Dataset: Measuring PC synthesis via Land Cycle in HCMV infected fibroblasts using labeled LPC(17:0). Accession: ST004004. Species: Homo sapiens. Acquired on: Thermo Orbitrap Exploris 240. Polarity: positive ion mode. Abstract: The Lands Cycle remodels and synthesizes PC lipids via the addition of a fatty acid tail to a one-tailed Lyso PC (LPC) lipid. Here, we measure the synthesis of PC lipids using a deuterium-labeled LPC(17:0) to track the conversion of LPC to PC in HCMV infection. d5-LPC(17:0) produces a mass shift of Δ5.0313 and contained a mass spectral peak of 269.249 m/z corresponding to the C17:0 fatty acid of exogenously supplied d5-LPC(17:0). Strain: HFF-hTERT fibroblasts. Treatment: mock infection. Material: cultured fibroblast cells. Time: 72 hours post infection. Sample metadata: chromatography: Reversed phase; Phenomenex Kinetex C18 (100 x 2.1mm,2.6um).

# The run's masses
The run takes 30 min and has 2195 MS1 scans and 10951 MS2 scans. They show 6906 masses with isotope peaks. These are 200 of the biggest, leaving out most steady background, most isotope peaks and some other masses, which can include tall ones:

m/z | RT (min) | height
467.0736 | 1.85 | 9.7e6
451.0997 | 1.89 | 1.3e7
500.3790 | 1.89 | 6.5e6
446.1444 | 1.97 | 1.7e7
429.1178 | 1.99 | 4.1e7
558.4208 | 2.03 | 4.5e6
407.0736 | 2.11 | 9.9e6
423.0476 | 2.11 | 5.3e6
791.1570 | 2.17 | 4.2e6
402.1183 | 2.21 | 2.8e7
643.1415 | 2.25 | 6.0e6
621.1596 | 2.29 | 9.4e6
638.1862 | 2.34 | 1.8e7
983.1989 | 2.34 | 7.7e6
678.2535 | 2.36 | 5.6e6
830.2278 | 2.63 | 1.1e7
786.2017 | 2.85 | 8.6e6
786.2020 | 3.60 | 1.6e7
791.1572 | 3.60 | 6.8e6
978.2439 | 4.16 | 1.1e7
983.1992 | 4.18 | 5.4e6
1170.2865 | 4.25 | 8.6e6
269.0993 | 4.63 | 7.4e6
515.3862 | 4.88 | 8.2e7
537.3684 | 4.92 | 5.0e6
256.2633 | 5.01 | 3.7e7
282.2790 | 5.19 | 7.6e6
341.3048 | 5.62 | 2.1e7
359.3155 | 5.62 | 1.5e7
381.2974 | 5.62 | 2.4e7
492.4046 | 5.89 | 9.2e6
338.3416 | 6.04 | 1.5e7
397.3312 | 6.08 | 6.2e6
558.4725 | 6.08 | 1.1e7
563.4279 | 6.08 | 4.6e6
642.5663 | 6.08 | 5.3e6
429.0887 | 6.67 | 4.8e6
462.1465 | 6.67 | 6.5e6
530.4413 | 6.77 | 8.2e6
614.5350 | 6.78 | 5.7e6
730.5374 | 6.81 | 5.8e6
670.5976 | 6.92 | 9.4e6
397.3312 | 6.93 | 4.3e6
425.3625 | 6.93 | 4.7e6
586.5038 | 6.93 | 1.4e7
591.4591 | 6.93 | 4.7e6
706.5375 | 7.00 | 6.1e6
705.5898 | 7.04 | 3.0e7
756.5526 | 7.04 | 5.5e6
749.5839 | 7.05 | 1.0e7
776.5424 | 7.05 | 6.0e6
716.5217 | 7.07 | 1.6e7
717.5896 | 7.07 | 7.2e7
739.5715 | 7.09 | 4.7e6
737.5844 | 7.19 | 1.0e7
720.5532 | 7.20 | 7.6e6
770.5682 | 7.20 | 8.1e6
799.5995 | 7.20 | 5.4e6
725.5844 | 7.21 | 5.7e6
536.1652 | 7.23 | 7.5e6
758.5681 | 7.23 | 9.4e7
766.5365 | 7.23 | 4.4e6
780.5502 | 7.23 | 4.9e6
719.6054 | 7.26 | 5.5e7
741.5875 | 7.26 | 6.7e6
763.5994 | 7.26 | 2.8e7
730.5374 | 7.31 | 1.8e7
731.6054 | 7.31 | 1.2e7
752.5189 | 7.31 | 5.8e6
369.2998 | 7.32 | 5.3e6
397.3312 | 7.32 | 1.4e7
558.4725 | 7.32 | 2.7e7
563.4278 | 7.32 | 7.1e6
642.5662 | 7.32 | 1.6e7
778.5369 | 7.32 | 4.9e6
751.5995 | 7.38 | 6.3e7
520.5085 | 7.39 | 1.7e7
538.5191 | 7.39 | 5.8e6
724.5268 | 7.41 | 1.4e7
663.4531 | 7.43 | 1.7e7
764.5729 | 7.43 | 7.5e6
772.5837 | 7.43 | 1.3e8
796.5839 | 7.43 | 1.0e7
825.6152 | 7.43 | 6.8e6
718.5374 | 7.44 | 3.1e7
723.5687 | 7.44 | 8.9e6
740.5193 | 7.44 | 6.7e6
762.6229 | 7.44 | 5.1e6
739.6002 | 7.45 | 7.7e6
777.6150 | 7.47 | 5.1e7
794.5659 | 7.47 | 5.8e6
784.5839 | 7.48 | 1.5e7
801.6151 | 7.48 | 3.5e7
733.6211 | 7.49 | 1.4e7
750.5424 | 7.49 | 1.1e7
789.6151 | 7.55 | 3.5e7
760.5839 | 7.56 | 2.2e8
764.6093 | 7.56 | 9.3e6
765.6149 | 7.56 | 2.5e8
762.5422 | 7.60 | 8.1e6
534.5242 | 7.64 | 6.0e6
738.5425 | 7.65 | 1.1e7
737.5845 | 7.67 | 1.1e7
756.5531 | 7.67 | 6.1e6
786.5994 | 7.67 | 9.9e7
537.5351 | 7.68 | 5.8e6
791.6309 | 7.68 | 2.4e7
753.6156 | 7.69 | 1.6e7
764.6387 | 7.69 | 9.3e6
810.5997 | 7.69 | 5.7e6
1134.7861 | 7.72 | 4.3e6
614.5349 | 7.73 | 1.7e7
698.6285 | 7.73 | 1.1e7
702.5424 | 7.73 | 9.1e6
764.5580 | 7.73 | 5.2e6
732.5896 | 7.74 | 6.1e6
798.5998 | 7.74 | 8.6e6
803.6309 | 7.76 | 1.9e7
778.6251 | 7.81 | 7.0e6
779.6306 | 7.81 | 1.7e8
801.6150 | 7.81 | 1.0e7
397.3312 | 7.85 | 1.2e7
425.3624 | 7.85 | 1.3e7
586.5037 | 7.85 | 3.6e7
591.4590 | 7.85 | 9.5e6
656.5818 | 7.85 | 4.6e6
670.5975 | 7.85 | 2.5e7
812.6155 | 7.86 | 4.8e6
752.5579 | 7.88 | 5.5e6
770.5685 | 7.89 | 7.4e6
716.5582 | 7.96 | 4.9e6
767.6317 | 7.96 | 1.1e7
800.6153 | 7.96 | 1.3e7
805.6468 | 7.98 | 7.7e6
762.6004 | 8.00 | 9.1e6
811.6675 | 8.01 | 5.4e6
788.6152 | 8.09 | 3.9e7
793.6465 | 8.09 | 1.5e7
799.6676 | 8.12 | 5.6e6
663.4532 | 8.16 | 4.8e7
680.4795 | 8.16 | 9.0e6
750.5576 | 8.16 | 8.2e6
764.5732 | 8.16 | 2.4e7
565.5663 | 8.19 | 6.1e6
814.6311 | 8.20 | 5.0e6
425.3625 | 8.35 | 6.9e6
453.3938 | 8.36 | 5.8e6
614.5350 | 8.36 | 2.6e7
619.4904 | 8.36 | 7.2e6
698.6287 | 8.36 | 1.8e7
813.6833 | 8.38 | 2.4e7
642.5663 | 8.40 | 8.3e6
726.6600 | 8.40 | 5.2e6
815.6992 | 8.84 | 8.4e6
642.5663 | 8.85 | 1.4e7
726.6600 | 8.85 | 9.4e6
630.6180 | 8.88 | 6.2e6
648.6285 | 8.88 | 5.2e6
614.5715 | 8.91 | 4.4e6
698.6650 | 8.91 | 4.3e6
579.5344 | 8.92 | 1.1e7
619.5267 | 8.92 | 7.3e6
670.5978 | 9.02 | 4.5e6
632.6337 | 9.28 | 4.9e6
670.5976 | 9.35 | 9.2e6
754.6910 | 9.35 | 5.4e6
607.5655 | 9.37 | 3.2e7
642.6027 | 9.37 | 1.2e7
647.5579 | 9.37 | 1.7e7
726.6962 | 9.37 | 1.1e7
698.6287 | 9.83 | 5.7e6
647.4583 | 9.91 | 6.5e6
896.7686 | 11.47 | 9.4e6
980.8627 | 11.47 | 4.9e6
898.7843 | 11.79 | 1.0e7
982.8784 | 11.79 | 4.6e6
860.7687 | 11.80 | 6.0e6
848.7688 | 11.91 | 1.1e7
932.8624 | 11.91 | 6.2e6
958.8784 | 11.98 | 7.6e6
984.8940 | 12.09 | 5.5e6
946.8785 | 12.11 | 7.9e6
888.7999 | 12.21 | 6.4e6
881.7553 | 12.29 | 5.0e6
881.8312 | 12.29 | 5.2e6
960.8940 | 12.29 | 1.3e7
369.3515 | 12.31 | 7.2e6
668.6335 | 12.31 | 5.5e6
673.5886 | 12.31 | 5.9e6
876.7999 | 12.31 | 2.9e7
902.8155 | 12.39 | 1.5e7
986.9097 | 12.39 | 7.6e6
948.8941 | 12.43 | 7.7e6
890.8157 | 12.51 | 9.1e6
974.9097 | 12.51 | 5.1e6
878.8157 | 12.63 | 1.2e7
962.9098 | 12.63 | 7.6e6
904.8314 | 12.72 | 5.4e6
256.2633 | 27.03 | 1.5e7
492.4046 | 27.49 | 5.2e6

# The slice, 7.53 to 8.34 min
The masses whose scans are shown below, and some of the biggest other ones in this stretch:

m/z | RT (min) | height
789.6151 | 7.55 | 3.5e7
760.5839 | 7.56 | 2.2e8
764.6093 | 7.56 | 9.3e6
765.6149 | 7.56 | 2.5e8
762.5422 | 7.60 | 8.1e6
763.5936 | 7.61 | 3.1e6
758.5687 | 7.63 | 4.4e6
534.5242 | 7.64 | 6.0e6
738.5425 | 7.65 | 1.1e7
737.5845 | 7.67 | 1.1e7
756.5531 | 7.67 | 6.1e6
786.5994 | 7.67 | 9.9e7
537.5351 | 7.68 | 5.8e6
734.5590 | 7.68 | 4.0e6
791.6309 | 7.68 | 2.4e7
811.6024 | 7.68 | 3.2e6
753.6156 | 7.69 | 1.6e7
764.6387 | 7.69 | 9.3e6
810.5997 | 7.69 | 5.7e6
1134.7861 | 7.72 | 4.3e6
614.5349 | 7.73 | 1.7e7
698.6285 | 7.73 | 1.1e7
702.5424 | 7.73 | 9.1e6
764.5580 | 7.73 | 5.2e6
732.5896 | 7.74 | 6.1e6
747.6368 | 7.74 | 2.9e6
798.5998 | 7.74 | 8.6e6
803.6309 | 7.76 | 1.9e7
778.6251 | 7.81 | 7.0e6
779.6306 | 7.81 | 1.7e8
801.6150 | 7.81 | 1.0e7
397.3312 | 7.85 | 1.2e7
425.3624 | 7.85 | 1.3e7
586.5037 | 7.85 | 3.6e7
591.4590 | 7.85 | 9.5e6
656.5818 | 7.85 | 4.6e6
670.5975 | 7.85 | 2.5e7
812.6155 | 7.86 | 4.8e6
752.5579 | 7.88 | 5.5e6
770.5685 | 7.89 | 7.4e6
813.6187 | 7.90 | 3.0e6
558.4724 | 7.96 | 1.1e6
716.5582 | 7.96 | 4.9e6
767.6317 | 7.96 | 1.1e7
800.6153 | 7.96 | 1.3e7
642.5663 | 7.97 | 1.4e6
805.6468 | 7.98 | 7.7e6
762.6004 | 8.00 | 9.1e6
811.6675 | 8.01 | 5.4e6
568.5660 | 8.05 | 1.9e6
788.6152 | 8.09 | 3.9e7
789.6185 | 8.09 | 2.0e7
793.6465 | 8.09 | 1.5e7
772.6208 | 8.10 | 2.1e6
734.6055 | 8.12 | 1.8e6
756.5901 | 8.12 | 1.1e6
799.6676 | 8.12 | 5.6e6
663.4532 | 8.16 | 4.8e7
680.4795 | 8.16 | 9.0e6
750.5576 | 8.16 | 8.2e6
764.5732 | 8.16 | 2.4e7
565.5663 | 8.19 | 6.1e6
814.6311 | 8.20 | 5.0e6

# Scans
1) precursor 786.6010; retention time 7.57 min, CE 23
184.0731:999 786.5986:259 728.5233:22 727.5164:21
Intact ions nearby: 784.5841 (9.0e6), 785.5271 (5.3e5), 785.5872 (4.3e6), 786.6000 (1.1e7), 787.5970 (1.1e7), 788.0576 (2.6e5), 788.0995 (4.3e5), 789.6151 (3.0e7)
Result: Lipid: PC 36:2 (C44H84NO8P, [M+H]+).
Peak assignments: 184.0731 = C5H15NO4P+; 786.5986 = C44H85NO8P+ (precursor)

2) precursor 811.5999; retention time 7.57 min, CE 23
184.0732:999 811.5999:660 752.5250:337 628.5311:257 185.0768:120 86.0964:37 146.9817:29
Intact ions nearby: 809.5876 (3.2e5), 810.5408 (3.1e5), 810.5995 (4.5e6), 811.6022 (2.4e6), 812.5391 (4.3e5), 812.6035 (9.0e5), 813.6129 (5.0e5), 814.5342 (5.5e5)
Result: [M+H]+ of PC 38:4, C46H84NO8P. What was isolated is the M+1 isotope of that ion. Confidence 0.93.

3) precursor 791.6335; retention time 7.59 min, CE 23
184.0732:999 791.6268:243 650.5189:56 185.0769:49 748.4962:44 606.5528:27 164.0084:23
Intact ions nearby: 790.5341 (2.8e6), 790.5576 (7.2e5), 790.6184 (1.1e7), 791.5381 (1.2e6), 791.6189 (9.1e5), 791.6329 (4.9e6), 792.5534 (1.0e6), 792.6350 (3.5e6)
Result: Best ion formula, uncertain: C44H89NO8P+. What was isolated is the M+1 isotope of that ion. Confidence 0.53.

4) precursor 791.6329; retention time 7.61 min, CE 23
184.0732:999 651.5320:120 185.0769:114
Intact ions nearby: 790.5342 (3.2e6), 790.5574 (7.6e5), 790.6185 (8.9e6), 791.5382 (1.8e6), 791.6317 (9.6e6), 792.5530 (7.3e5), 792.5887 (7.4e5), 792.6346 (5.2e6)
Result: Best ion formula, uncertain: C44H89NO8P+. What was isolated is the M+1 isotope of that ion. Confidence 0.66.

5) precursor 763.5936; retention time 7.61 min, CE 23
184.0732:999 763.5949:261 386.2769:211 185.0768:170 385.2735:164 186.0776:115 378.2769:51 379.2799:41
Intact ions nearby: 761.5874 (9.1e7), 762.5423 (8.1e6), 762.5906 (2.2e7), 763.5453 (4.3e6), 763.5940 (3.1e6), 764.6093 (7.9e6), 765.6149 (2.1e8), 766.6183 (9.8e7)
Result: Best ion formula, uncertain: C41H84N2O8P+. Confidence 0.68. The spectrum may be mixed.
Peak assignments: 184.0732 = C5H15NO4P+; 378.2769 = C19H41NO4P+; 385.2735 = C25H37O3+; 763.5949 = C41H84N2O8P+ (precursor)

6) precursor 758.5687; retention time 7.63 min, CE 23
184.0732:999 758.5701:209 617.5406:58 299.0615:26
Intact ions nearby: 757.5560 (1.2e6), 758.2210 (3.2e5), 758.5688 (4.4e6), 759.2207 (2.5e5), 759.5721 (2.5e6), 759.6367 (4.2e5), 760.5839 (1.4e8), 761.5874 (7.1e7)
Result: Lipid: PC 34:2 (C42H80NO8P, [M+H]+). Only the total of carbons and double bonds is known.
Peak assignments: 184.0732 = C5H15NO4P+; 758.5701 = C42H81NO8P+ (precursor)

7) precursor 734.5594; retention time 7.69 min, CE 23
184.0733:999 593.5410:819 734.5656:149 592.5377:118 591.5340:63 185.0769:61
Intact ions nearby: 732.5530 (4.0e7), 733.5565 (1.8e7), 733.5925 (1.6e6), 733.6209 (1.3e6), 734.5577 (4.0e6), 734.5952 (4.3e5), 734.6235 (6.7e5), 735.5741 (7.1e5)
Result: Best ion formula, uncertain: C40H79NO8P+. What was isolated is the M+2 isotope of that ion. Confidence 0.84.

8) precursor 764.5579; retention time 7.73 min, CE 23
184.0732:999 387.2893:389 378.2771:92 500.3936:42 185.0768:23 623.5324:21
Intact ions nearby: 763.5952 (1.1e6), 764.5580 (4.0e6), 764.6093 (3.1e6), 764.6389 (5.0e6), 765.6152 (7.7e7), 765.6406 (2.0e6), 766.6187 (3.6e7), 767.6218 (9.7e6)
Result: Likely formula C44H78NO7P ([M+H]+, ion C44H79NO7P+). Confidence 0.78. The spectrum may be mixed.
Peak assignments: 184.0732 = C5H15NO4P+; 378.2771 = C19H41NO4P+; 387.2893 = C25H39O3+

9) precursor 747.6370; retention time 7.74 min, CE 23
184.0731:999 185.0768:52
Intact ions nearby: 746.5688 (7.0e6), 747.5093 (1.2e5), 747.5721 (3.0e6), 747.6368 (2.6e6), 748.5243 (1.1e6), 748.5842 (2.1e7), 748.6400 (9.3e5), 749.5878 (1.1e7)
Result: Likely formula C42H87N2O6P ([M+H]+, ion C42H88N2O6P+). Confidence 0.87. Likely class: Sphingolipids. The spectrum may be mixed.
Peak assignments: 184.0731 = C5H15NO4P+

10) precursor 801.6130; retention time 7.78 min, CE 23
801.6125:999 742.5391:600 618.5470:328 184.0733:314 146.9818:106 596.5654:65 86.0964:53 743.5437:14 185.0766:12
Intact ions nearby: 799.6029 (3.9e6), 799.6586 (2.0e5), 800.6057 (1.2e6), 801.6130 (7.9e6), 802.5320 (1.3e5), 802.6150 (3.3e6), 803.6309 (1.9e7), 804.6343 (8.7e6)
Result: Losses from the precursor: C3H9N to 742.5391.

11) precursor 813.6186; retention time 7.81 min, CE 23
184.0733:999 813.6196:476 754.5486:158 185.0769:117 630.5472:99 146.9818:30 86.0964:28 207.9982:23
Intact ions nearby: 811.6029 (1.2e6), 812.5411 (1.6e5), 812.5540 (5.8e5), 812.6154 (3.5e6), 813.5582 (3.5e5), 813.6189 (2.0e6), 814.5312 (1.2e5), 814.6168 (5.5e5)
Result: [M+H]+ of PC 38:3, C46H86NO8P. What was isolated is the M+1 isotope of that ion. Confidence 0.92.

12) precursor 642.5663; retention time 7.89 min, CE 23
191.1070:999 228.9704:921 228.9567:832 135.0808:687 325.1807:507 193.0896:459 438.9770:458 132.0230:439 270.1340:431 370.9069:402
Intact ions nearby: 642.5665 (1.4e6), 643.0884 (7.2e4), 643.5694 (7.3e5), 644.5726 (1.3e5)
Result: Best ion formula, uncertain: C38H76NO6+. This scan alone may not settle the call.

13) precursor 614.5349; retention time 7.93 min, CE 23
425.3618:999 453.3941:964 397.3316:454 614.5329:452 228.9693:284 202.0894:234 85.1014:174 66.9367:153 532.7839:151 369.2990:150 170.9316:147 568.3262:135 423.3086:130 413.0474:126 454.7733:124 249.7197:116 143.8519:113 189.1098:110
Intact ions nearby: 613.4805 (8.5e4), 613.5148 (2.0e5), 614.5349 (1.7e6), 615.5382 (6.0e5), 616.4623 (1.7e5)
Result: Likely formula C36H68O6 ([M+NH4]+, ion C36H72NO6+). This scan alone may not settle the call. Confidence 0.76.
Peak assignments: 85.1014 = C6H13+; 369.2990 = C22H41O4+; 397.3316 = C24H45O4+; 425.3618 = C26H49O4+; 453.3941 = C28H53O4+; 614.5329 = C36H72NO6+ (precursor)

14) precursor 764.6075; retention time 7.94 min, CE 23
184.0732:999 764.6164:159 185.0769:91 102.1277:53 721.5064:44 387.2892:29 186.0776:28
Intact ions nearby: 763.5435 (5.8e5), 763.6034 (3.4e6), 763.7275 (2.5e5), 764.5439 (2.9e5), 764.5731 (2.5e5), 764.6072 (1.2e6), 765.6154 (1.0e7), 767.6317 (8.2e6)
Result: Tentatively the lipid PC 34:0 (C42H84NO8P, [M+H]+). What was isolated is the M+2 isotope of that ion. Confidence 0.56.

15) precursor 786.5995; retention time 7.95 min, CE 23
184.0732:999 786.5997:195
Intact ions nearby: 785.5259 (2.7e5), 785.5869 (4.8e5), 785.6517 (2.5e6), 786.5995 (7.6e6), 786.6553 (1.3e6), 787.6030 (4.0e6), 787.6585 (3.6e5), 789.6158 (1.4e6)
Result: Best ion formula, uncertain: C44H85NO8P+. Confidence 0.84.
Peak assignments: 184.0732 = C5H15NO4P+; 786.5997 = C44H85NO8P+ (precursor)

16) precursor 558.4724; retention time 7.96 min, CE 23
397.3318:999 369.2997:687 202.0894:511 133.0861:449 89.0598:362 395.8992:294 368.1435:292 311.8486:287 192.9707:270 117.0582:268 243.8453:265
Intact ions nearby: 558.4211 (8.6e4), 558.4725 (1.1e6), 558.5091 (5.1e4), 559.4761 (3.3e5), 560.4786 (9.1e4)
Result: Best ion formula, uncertain: C32H64NO6+. Confidence 0.79.
Peak assignments: 369.2997 = C22H41O4+; 397.3318 = C24H45O4+

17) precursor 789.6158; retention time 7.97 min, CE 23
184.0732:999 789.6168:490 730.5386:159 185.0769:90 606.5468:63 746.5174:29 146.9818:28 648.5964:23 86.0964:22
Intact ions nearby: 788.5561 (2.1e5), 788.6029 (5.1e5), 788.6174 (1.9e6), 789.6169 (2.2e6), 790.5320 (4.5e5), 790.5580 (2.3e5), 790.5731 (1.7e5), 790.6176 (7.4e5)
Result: Likely the lipid PC 36:1 (C44H86NO8P, [M+H]+). What was isolated is the M+1 isotope of that ion. Confidence 0.88.

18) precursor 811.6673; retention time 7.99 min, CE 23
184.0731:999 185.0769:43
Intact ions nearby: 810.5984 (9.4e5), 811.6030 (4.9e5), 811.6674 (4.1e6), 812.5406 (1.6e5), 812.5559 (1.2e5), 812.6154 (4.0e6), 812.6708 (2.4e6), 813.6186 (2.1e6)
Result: Likely the lipid SM 42:3;O2 (C47H91N2O6P, [M+H]+). Confidence 0.85.
Peak assignments: 184.0731 = C5H15NO4P+

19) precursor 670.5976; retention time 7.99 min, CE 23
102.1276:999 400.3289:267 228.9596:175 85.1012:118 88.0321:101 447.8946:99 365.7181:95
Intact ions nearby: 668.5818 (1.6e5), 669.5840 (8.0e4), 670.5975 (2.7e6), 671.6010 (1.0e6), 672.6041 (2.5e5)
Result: Best ion formula, uncertain: C40H80NO6+. This scan alone may not settle the call. Confidence 0.74.
Peak assignments: 85.1012 = C6H13+; 102.1276 = C6H16N+

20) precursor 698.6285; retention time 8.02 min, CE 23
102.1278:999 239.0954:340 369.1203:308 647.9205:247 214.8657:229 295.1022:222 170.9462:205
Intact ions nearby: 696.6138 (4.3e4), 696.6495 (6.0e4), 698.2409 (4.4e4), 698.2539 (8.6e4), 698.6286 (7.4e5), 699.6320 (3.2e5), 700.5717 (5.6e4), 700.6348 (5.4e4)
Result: Best ion formula, uncertain: C42H84NO6+. This scan alone may not settle the call.

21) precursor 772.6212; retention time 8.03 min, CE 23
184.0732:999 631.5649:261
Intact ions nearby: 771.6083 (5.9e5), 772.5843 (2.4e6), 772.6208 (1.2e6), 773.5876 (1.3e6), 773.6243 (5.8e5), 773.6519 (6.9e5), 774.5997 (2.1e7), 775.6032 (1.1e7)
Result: Likely the lipid PC O-36:2 (C44H86NO7P, [M+H]+). Confidence 0.90. The spectrum may be mixed.
Peak assignments: 184.0732 = C5H15NO4P+; 631.5649 = C41H75O4+

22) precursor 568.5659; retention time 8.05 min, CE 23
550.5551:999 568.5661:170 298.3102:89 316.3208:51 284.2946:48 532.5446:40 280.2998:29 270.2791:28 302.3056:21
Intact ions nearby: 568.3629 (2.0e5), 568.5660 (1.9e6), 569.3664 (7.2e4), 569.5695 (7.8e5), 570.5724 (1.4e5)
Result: Tentatively the lipid Cer 36:0;O2 (C36H73NO3, [M+H]+). Confidence 0.60.
Peak assignments: 284.2946 = C18H38NO+; 298.3102 = C19H40NO+; 316.3208 = C19H42NO2+; 550.5551 = C36H72NO2+ (H2O lost); 568.5661 = C36H74NO3+ (precursor)

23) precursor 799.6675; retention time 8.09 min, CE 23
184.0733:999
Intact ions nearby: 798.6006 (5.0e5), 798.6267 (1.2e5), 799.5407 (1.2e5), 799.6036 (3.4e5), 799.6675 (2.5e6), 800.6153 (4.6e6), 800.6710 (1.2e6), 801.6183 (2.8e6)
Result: Likely formula C46H91N2O6P ([M+H]+, ion C46H92N2O6P+). Confidence 0.92.
Peak assignments: 184.0733 = C5H15NO4P+

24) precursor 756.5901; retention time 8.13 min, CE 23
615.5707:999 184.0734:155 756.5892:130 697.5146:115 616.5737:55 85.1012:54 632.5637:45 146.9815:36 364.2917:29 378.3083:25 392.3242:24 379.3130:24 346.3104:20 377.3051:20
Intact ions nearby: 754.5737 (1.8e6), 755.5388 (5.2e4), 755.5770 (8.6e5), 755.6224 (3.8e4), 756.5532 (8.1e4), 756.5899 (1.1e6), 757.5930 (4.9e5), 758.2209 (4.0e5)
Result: Best ion formula, uncertain: C43H83NO7P+. Confidence 0.79.
Peak assignments: 85.1012 = C6H13+; 184.0734 = C5H15NO4P+; 615.5707 = C41H75O3+; 697.5146 = C40H74O7P+ (C3H9N lost); 756.5892 = C43H83NO7P+ (precursor)

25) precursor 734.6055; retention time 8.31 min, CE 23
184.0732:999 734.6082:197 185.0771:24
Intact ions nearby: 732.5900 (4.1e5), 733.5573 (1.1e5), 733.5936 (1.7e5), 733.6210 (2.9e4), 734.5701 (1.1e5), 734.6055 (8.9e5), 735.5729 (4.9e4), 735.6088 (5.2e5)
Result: Likely formula C41H84NO7P ([M+H]+, ion C41H85NO7P+). Confidence 0.98.
Peak assignments: 184.0732 = C5H15NO4P+; 734.6082 = C41H85NO7P+ (precursor)

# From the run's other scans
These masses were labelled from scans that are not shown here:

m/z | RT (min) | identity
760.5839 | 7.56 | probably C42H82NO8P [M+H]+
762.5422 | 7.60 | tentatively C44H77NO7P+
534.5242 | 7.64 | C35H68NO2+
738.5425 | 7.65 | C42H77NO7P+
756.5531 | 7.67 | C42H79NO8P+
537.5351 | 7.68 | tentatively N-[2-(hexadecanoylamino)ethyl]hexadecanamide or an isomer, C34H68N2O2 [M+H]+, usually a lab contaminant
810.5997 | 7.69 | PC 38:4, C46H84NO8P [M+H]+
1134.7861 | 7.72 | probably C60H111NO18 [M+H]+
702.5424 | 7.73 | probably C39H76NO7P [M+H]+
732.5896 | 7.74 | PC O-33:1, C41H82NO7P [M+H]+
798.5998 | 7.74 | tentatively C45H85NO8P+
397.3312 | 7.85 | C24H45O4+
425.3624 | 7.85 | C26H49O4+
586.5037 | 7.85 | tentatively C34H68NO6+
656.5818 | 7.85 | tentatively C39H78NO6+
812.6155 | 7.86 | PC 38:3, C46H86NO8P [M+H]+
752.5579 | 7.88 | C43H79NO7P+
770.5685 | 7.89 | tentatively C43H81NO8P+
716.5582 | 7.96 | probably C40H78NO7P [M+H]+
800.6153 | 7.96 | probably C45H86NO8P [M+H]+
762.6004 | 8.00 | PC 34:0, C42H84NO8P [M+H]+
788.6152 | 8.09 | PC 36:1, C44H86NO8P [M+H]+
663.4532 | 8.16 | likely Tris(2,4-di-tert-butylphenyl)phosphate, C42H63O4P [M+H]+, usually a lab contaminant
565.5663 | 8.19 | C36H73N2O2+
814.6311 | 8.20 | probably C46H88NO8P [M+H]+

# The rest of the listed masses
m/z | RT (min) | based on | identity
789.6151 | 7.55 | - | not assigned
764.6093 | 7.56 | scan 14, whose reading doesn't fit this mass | not assigned
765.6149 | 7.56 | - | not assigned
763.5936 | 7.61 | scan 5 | tentatively C41H84N2O8P+ (the spectrum may be mixed)
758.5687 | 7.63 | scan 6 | PC 34:2, C42H80NO8P [M+H]+
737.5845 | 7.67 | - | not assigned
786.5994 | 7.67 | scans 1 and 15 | PC 36:2, C44H84NO8P [M+H]+
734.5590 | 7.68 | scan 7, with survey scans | probably an isotope peak of 732.5531
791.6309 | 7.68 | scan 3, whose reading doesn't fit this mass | not assigned
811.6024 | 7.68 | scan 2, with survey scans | probably an isotope peak of 810.5997
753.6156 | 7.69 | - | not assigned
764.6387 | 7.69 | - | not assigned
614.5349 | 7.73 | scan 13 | probably C36H68O6 [M+NH4]+
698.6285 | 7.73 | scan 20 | tentatively C42H84NO6+
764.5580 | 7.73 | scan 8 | probably C44H78NO7P [M+H]+ (the spectrum may be mixed)
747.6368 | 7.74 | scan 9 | probably C42H87N2O6P [M+H]+ (the spectrum may be mixed)
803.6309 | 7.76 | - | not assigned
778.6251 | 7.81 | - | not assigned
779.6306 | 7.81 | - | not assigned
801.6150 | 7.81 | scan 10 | not assigned
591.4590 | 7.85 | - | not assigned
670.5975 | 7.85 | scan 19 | tentatively C40H80NO6+
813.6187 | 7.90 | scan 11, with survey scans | probably an isotope peak of 812.6155
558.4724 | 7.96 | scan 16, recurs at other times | tentatively C32H64NO6+ (perhaps background, or a peak's tail)
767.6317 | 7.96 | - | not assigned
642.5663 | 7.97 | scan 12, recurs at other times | tentatively C38H76NO6+ (perhaps background, or a peak's tail)
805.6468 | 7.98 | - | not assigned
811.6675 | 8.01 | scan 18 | likely SM 42:3;O2, C47H91N2O6P [M+H]+
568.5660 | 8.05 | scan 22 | tentatively Cer 36:0;O2, C36H73NO3 [M+H]+
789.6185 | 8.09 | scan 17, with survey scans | probably an isotope peak of 788.6152
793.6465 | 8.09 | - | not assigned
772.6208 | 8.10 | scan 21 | likely PC O-36:2, C44H86NO7P [M+H]+ (the spectrum may be mixed)
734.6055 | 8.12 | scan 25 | probably C41H84NO7P [M+H]+
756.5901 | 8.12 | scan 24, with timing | tentatively C43H83NO7P+, though it may just be [M+Na]+ of the molecule that gives 734.6055 (C41H84NO7P)
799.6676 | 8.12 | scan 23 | probably C46H91N2O6P [M+H]+
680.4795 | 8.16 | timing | probably [M+NH4]+ of the molecule that gives 663.4532 (likely Tris(2,4-di-tert-butylphenyl)phosphate), usually a lab contaminant
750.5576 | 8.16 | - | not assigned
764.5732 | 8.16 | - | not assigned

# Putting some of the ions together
- At 8.16 min, 2 masses probably come from one molecule, likely Tris(2,4-di-tert-butylphenyl)phosphate (C42H63O4P), usually a lab contaminant: 663.4532 [M+H]+ and 680.4795 [M+NH4]+.